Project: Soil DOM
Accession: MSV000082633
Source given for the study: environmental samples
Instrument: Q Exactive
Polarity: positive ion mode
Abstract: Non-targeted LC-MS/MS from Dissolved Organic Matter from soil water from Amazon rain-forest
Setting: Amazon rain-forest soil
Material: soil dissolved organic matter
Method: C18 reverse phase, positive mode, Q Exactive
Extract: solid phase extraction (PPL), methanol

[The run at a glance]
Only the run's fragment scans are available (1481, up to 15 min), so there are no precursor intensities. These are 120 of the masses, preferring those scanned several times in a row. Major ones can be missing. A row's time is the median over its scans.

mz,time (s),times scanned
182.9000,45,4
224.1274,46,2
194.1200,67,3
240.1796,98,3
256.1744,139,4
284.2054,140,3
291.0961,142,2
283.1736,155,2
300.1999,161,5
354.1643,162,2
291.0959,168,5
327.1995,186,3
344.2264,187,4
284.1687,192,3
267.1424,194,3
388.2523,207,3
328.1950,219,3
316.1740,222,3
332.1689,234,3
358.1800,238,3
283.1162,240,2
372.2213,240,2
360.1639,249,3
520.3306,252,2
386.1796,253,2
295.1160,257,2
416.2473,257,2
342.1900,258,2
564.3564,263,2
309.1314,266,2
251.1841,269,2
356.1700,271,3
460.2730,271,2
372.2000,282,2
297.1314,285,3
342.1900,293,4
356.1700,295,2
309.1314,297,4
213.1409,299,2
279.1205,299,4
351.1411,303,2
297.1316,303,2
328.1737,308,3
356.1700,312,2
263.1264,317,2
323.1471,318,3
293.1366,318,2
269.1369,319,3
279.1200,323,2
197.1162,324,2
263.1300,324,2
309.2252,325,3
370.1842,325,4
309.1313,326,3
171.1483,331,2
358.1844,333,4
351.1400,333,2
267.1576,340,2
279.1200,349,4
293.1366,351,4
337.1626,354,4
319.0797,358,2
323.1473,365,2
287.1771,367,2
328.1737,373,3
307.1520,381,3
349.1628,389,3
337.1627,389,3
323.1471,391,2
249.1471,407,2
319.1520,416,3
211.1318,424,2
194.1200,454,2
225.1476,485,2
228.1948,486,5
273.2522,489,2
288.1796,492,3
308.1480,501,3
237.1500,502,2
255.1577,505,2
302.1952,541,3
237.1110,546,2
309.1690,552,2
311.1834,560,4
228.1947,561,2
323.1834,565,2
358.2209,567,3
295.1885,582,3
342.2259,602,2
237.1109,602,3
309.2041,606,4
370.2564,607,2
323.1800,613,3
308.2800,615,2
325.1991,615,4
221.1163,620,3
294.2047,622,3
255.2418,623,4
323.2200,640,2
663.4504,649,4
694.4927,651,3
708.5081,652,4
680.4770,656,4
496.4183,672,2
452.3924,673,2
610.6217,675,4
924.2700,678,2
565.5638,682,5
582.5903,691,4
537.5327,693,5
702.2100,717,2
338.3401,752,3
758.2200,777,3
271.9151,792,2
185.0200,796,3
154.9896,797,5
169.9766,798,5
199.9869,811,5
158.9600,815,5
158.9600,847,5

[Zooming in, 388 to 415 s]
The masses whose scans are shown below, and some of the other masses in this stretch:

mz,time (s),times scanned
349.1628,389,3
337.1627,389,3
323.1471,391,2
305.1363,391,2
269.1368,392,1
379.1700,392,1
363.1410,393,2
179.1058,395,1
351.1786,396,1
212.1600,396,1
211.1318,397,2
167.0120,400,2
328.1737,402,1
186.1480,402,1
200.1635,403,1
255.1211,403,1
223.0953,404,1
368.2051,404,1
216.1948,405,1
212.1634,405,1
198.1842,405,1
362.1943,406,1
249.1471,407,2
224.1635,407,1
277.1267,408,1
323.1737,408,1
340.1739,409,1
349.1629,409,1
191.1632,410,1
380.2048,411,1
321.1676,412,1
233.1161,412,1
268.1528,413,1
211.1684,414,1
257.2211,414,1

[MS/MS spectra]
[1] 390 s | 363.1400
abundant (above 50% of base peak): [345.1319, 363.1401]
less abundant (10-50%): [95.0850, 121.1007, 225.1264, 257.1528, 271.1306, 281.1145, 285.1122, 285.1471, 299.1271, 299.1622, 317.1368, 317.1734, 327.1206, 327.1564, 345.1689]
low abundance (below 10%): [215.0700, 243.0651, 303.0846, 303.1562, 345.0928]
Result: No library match. No formula scored well. Fragments with one fitting formula: 121.1007 C9H13+, 95.0850 C7H11+.

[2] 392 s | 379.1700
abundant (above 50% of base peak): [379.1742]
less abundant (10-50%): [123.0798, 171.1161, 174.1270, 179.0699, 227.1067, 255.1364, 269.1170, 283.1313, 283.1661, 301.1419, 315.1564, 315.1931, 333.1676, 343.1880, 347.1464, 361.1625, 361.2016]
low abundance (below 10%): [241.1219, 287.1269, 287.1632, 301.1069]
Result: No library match. No formula scored well. Fragments with one fitting formula: 174.1270 C12H16N+, 171.1161 C13H15+, 123.0798 C8H11O+.

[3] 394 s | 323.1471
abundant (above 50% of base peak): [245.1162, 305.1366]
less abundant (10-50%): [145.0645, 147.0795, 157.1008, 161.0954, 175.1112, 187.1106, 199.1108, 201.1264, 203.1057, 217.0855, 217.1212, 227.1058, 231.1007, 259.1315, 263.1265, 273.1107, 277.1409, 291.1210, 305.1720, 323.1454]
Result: Likely formula C17H22O6 ([M+H]+, ion C17H23O6+).
Peak formulas, by exact mass:
  145.0645: C10H9O+
  147.0795: C10H11O+
  157.1008: C12H13+
  161.0954: C11H13O+
  175.1112: C12H15O+
  187.1106: C13H15O+
  199.1108: C14H15O+
  201.1264: C14H17O+
  203.1057: C13H15O2+
  217.0855: C13H13O3+
  217.1212: C14H17O2+
  227.1058: C15H15O2+
  231.1007: C14H15O3+
  245.1162: C15H17O3+
  259.1315: C16H19O3+
  263.1265: C15H19O4+
  273.1107: C16H17O4+
  291.1210: C16H19O5+
  305.1366: C17H21O5+
  323.1454: precursor

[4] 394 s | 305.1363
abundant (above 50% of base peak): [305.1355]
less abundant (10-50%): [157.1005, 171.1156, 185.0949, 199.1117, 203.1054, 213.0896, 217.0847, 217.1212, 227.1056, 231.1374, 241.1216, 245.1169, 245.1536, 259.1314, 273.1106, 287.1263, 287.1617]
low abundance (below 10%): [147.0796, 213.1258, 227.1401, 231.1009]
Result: Appears at about the same time as scan 3, and the two masses fit one molecule, C17H22O6, as [M+H]+ there and [M+H-H2O]+ here. The ion is then C17H21O5+.
Peak formulas, by exact mass:
  147.0796: C10H11O+
  157.1005: C12H13+
  171.1156: C13H15+
  185.0949: C13H13O+
  199.1117: C14H15O+
  203.1054: C13H15O2+
  213.0896: C14H13O2+
  213.1258: C15H17O+
  217.0847: C13H13O3+
  217.1212: C14H17O2+
  227.1056: C15H15O2+
  231.1009: C14H15O3+
  231.1374: C15H19O2+
  241.1216: C16H17O2+
  245.1169: C15H17O3+
  259.1314: C16H19O3+
  273.1106: C16H17O4+
  287.1263: C17H19O4+
  305.1355: precursor

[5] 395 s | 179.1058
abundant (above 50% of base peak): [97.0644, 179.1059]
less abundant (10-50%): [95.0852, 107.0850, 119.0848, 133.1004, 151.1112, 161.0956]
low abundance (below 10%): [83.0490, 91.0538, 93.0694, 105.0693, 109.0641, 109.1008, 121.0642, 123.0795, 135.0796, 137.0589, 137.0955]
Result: Ion formula C11H15O2+; adduct and structure open.
Peak formulas, by exact mass:
  83.0490: C5H7O+
  91.0538: C7H7+
  93.0694: C7H9+
  95.0852: C7H11+
  97.0644: C6H9O+
  105.0693: C8H9+
  107.0850: C8H11+
  109.0641: C7H9O+
  119.0848: C9H11+
  121.0642: C8H9O+
  133.1004: C10H13+
  137.0955: C9H13O+
  151.1112: C10H15O+
  161.0956: C11H13O+
  179.1059: precursor

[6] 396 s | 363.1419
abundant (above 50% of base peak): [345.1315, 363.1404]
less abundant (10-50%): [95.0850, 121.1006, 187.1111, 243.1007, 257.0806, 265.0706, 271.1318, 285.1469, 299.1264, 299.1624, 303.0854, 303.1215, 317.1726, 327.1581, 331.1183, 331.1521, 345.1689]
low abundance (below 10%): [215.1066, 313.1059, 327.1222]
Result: Likely formula C19H22O7 ([M+H]+, ion C19H23O7+).
Peak formulas, by exact mass:
  95.0850: C7H11+
  121.1006: C9H13+
  187.1111: C13H15O+
  215.1066: C14H15O2+
  243.1007: C15H15O3+
  257.0806: C15H13O4+
  271.1318: C17H19O3+
  285.1469: C18H21O3+
  299.1264: C18H19O4+
  303.0854: C16H15O6+
  303.1215: C17H19O5+
  313.1059: C18H17O5+
  327.1222: C19H19O5+
  345.1315: C19H21O6+
  363.1404: precursor
Ranked candidates for C19H22O7 [M+H]+:
  Nagilactone C, CC(C)c1oc(=O)cc2c1C(O)C1OC(=O)C3(C)C(O)C4OC4C2(C)C13, p=26%
  COC(=O)CC1OC(=O)C=C2C3(C)CCCC4(C)C(=O)OC(C43)C3OC213, p=4%
  CC(CO)C1OC(=O)C=C2C3(C)CC4OC4C4(C)C(=O)OC(C34)C3OC213, p=4%
  none of these, p=66%

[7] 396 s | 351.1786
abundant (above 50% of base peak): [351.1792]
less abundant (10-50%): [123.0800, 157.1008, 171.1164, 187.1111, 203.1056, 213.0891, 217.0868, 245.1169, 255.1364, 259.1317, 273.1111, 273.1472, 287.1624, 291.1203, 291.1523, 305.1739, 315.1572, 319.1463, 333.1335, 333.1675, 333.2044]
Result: Likely formula C19H26O6 ([M+H]+, ion C19H27O6+).
Peak formulas, by exact mass:
  123.0800: C8H11O+
  157.1008: C12H13+
  171.1164: C13H15+
  187.1111: C13H15O+
  203.1056: C13H15O2+
  245.1169: C15H17O3+
  255.1364: C17H19O2+
  259.1317: C16H19O3+
  273.1111: C16H17O4+
  273.1472: C17H21O3+
  287.1624: C18H23O3+
  291.1203: C16H19O5+
  305.1739: C18H25O4+
  315.1572: C19H23O4+
  333.1675: C19H25O5+
  351.1792: precursor

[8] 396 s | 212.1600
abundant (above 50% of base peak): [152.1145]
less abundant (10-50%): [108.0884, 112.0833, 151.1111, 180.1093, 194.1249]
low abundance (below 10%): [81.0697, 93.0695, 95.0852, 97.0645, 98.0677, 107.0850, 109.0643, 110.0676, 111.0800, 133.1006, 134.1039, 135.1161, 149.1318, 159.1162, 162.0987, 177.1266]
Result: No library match. No formula scored well.

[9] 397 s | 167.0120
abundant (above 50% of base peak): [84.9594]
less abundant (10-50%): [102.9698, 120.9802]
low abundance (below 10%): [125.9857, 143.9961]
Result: Reads as inorganic or metal-containing ion.

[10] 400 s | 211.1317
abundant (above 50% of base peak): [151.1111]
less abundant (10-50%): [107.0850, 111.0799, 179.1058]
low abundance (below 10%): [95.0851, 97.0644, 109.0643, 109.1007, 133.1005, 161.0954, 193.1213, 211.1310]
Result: Ion formula C12H19O3+; adduct and structure open.
Peak formulas, by exact mass:
  97.0644: C6H9O+
  107.0850: C8H11+
  109.0643: C7H9O+
  111.0799: C7H11O+
  133.1005: C10H13+
  151.1111: C10H15O+
  179.1058: C11H15O2+
  193.1213: C12H17O2+
  211.1310: precursor

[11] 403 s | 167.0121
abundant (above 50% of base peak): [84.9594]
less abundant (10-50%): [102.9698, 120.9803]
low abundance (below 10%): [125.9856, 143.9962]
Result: Reads as inorganic or metal-containing ion.

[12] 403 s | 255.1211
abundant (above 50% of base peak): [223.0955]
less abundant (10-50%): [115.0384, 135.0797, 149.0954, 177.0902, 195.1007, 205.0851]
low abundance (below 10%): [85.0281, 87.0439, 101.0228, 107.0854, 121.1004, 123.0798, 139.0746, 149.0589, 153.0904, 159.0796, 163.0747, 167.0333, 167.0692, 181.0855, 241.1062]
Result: Likely formula C13H18O5 ([M+H]+, ion C13H19O5+).
Peak formulas, by exact mass:
  85.0281: C4H5O2+
  87.0439: C4H7O2+
  101.0228: C4H5O3+
  107.0854: C8H11+
  115.0384: C5H7O3+
  121.1004: C9H13+
  123.0798: C8H11O+
  135.0797: C9H11O+
  149.0954: C10H13O+
  153.0904: C9H13O2+
  159.0796: C11H11O+
  167.0333: C8H7O4+
  167.0692: C9H11O3+
  177.0902: C11H13O2+
  195.1007: C11H15O3+
  205.0851: C12H13O3+
  223.0955: C12H15O4+
  241.1062: C12H17O5+

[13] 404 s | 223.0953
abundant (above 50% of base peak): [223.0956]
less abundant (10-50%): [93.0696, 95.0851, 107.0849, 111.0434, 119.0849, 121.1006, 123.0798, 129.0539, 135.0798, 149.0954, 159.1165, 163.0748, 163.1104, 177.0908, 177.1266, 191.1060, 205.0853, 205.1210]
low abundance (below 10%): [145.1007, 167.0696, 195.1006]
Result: Ion formula C12H15O4+; adduct and structure open.
Peak formulas, by exact mass:
  93.0696: C7H9+
  95.0851: C7H11+
  107.0849: C8H11+
  111.0434: C6H7O2+
  119.0849: C9H11+
  121.1006: C9H13+
  123.0798: C8H11O+
  129.0539: C6H9O3+
  135.0798: C9H11O+
  145.1007: C11H13+
  149.0954: C10H13O+
  163.0748: C10H11O2+
  167.0696: C9H11O3+
  177.0908: C11H13O2+
  195.1006: C11H15O3+
  205.0853: C12H13O3+
  223.0956: precursor

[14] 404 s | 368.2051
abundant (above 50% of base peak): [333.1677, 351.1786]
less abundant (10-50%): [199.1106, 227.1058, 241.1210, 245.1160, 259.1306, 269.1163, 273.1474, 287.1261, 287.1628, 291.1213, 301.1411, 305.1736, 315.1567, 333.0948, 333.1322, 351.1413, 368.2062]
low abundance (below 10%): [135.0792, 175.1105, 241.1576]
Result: Likely formula C19H26O6 ([M+NH4]+, ion C19H30NO6+).
Peak formulas, by exact mass:
  135.0792: C9H11O+
  175.1105: C12H15O+
  199.1106: C14H15O+
  241.1210: C16H17O2+
  241.1576: C17H21O+
  269.1163: C17H17O3+
  273.1474: C17H21O3+
  287.1261: C17H19O4+
  287.1628: C18H23O3+
  291.1213: C16H19O5+
  301.1411: C18H21O4+
  305.1736: C18H25O4+
  315.1567: C19H23O4+
  333.1677: C19H25O5+
  351.1786: C19H27O6+
  368.2062: precursor

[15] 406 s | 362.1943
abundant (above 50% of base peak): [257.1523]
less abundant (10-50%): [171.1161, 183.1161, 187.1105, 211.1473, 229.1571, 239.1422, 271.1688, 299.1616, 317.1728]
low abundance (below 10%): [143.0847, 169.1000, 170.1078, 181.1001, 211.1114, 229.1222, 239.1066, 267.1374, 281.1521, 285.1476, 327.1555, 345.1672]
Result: Ion formula C20H28NO5+; adduct and structure open.
Peak formulas, by exact mass:
  143.0847: C11H11+
  171.1161: C13H15+
  181.1001: C14H13+
  183.1161: C14H15+
  187.1105: C13H15O+
  211.1114: C15H15O+
  211.1473: C16H19+
  229.1222: C15H17O2+
  229.1571: C16H21O+
  239.1422: C17H19O+
  257.1523: C17H21O2+
  267.1374: C18H19O2+
  271.1688: C18H23O2+
  281.1521: C19H21O2+
  285.1476: C18H21O3+
  317.1728: C19H25O4+
  345.1672: C20H25O5+
Ranked candidates for C20H24O5 [M+NH4]+:
  C=C(C)C12CCC(C)C3(CC(c4ccoc4)OC3=O)C1CCC(=O)O2, p=6%
  C=C1CC23CC1CCC2C12CC4OC4C(C)(C(=O)O1)C2C3C(=O)OC, p=5%
  CC1=C(C)C2CC(=O)C3=C(C(=O)OC(=O)C4(CC4C)C3O)C2(C)CC1, p=3%
  CC(C)c1cc2c(c(=O)oc1=O)C13CCCC(C)(C)C1CC2OC3=O, p=3%
  none of these, p=83%

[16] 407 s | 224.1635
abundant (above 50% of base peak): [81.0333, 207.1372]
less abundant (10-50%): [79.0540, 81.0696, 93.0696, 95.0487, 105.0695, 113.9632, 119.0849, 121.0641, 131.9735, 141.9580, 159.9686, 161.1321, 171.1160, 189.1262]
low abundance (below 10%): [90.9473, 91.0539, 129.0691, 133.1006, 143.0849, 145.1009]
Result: Tentative composition C13H22NO2+.
Peak formulas, by exact mass:
  79.0540: C6H7+
  81.0333: C5H5O+
  81.0696: C6H9+
  91.0539: C7H7+
  93.0696: C7H9+
  95.0487: C6H7O+
  105.0695: C8H9+
  119.0849: C9H11+
  121.0641: C8H9O+
  129.0691: C10H9+
  133.1006: C10H13+
  143.0849: C11H11+
  145.1009: C11H13+
  161.1321: C12H17+
  171.1160: C13H15+
  189.1262: C13H17O+
  207.1372: C13H19O2+

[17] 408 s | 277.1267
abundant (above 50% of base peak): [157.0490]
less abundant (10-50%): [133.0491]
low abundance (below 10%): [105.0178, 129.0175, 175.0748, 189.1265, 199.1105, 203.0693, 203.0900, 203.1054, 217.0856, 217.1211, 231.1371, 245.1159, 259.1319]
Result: [M+H]+ of C12H20O7; best candidate, uncertain: Triethyl citrate, CCOC(=O)CC(O)(CC(=O)OCC)C(=O)OCC.
Peak formulas, by exact mass:
  105.0178: C3H5O4+
  129.0175: C5H5O4+
  133.0491: C5H9O4+
  157.0490: C7H9O4+
  203.0900: C9H15O5+
Ranked candidates for C12H20O7 [M+H]+:
  Triethyl citrate, CCOC(=O)CC(O)(CC(=O)OCC)C(=O)OCC, p=61%
  none of these, p=39%

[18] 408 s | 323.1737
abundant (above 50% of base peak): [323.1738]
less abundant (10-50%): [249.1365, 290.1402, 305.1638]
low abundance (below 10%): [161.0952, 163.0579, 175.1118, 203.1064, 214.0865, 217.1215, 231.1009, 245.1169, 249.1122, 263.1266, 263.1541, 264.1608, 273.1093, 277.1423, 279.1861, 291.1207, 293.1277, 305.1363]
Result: Likely formula C20H22N2O2 ([M+H]+, ion C20H23N2O2+).
Peak formulas, by exact mass:
  161.0952: C11H13O+
  175.1118: C12H15O+
  203.1064: C13H15O2+
  217.1215: C14H17O2+
  249.1365: C17H17N2+
  263.1541: C18H19N2+
  264.1608: C18H20N2+•
  290.1402: C19H18N2O+•
  293.1277: C18H17N2O2+
  305.1638: C20H21N2O+
  323.1738: precursor

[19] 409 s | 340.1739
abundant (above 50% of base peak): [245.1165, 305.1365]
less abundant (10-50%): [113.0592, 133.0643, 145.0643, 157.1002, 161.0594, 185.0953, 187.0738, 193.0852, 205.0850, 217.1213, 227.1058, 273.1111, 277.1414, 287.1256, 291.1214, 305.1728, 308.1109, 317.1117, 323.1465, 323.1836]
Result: Likely formula C17H22O6 ([M+NH4]+, ion C17H26NO6+).
Peak formulas, by exact mass:
  113.0592: C6H9O2+
  133.0643: C9H9O+
  145.0643: C10H9O+
  157.1002: C12H13+
  161.0594: C10H9O2+
  185.0953: C13H13O+
  187.0738: C12H11O2+
  193.0852: C11H13O3+
  205.0850: C12H13O3+
  217.1213: C14H17O2+
  227.1058: C15H15O2+
  245.1165: C15H17O3+
  273.1111: C16H17O4+
  277.1414: C16H21O4+
  287.1256: C17H19O4+
  291.1214: C16H19O5+
  305.1365: C17H21O5+
  323.1465: C17H23O6+

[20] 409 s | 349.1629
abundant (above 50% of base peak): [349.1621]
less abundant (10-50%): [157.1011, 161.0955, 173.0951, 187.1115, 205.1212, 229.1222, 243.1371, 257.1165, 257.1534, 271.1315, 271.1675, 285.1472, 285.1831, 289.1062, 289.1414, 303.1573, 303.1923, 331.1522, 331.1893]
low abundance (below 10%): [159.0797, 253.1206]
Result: Ion formula C19H25O6+; adduct and structure open.
Peak formulas, by exact mass:
  157.1011: C12H13+
  159.0797: C11H11O+
  161.0955: C11H13O+
  173.0951: C12H13O+
  187.1115: C13H15O+
  205.1212: C13H17O2+
  229.1222: C15H17O2+
  243.1371: C16H19O2+
  253.1206: C17H17O2+
  257.1165: C16H17O3+
  257.1534: C17H21O2+
  271.1315: C17H19O3+
  271.1675: C18H23O2+
  285.1472: C18H21O3+
  289.1062: C16H17O5+
  289.1414: C17H21O4+
  303.1573: C18H23O4+
  331.1522: C19H23O5+
  349.1621: precursor

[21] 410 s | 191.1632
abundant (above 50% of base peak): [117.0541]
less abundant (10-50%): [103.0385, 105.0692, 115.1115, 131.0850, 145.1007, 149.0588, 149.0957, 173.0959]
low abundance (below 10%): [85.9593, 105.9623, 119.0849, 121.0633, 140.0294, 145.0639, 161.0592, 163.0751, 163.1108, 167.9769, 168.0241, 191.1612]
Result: Tentative composition C10H23O3+. Much of the strong signal is not assigned to this ion.

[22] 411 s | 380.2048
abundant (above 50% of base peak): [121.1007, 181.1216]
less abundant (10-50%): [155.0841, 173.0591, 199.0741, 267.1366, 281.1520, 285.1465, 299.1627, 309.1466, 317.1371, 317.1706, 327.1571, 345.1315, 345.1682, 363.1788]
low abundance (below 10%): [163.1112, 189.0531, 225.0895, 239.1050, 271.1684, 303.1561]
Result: Likely formula C20H26O6 ([M+NH4]+, ion C20H30NO6+).
Peak formulas, by exact mass:
  121.1007: C9H13+
  155.0841: C12H11+
  163.1112: C11H15O+
  173.0591: C11H9O2+
  181.1216: C11H17O2+
  189.0531: C11H9O3+
  199.0741: C13H11O2+
  267.1366: C18H19O2+
  271.1684: C18H23O2+
  281.1520: C19H21O2+
  285.1465: C18H21O3+
  299.1627: C19H23O3+
  309.1466: C20H21O3+
  317.1371: C18H21O5+
  327.1571: C20H23O4+
  345.1682: C20H25O5+
  363.1788: C20H27O6+

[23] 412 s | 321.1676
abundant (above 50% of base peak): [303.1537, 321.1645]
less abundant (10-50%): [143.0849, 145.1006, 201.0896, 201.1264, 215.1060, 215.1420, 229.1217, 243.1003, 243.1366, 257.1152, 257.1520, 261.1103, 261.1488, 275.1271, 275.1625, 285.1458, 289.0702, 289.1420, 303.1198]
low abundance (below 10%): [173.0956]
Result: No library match. No formula scored well. Losses from the precursor: CH4O to 289.1420, CH2O2 to 275.1625, C2H6O to 275.1271, CH2O2 + H2O to 257.1520. Fragments with one fitting formula: 145.1006 C11H13+, 143.0849 C11H11+.

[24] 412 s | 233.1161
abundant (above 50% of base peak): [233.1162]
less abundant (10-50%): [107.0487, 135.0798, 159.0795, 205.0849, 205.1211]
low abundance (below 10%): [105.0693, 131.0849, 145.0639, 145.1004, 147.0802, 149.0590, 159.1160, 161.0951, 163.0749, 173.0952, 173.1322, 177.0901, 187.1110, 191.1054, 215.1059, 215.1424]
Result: Ion formula C14H17O3+; adduct and structure open.
Peak formulas, by exact mass:
  105.0693: C8H9+
  107.0487: C7H7O+
  131.0849: C10H11+
  135.0798: C9H11O+
  145.0639: C10H9O+
  145.1004: C11H13+
  147.0802: C10H11O+
  149.0590: C9H9O2+
  159.0795: C11H11O+
  159.1160: C12H15+
  161.0951: C11H13O+
  163.0749: C10H11O2+
  173.0952: C12H13O+
  177.0901: C11H13O2+
  187.1110: C13H15O+
  191.1054: C12H15O2+
  205.0849: C12H13O3+
  205.1211: C13H17O2+
  215.1059: C14H15O2+
  233.1162: precursor

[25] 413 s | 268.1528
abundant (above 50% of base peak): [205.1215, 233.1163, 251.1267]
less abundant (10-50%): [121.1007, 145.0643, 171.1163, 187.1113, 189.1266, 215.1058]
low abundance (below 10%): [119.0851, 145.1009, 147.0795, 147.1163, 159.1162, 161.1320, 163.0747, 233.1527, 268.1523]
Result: Likely formula C14H18O4 ([M+NH4]+, ion C14H22NO4+).
Peak formulas, by exact mass:
  119.0851: C9H11+
  121.1007: C9H13+
  145.0643: C10H9O+
  145.1009: C11H13+
  147.0795: C10H11O+
  147.1163: C11H15+
  159.1162: C12H15+
  163.0747: C10H11O2+
  171.1163: C13H15+
  187.1113: C13H15O+
  189.1266: C13H17O+
  205.1215: C13H17O2+
  215.1058: C14H15O2+
  233.1163: C14H17O3+
  251.1267: C14H19O4+
  268.1523: precursor

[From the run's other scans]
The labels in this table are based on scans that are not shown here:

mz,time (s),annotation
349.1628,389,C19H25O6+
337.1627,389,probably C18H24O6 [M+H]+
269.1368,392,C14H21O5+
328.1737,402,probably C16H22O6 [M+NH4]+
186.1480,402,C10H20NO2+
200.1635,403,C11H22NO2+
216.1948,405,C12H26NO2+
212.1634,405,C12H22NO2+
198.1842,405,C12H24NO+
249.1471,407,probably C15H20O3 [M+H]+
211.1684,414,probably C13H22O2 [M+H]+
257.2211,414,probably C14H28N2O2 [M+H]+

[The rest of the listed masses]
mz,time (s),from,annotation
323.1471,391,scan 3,probably C17H22O6 [M+H]+
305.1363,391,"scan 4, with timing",probably [M+H-H2O]+ of the molecule that gives 323.1471 (C17H22O6)
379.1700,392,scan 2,unknown
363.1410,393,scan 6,probably C19H22O7 [M+H]+
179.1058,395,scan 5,C11H15O2+
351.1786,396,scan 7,probably C19H26O6 [M+H]+
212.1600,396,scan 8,unknown
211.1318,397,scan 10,C12H19O3+
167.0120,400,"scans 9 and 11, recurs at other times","probably an inorganic or metal-containing ion (perhaps background, or a peak's tail)"
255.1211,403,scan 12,probably C13H18O5 [M+H]+
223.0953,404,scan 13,C12H15O4+
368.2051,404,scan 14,probably C19H26O6 [M+NH4]+
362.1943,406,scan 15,C20H28NO5+
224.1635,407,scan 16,tentatively C13H22NO2+
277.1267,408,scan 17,"tentatively Triethyl citrate, C12H20O7 [M+H]+, usually a lab contaminant"
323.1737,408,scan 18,probably C20H22N2O2 [M+H]+
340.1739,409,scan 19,probably C17H22O6 [M+NH4]+
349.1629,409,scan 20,C19H25O6+
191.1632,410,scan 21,tentatively C10H23O3+ (the spectrum may be mixed)
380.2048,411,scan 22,probably C20H26O6 [M+NH4]+
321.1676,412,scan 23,unknown
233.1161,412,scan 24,C14H17O3+
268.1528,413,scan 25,probably C14H18O4 [M+NH4]+

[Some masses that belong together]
- At 391 s, 2 masses probably come from one molecule, C17H22O6: 323.1471 [M+H]+ and 305.1363 [M+H-H2O]+.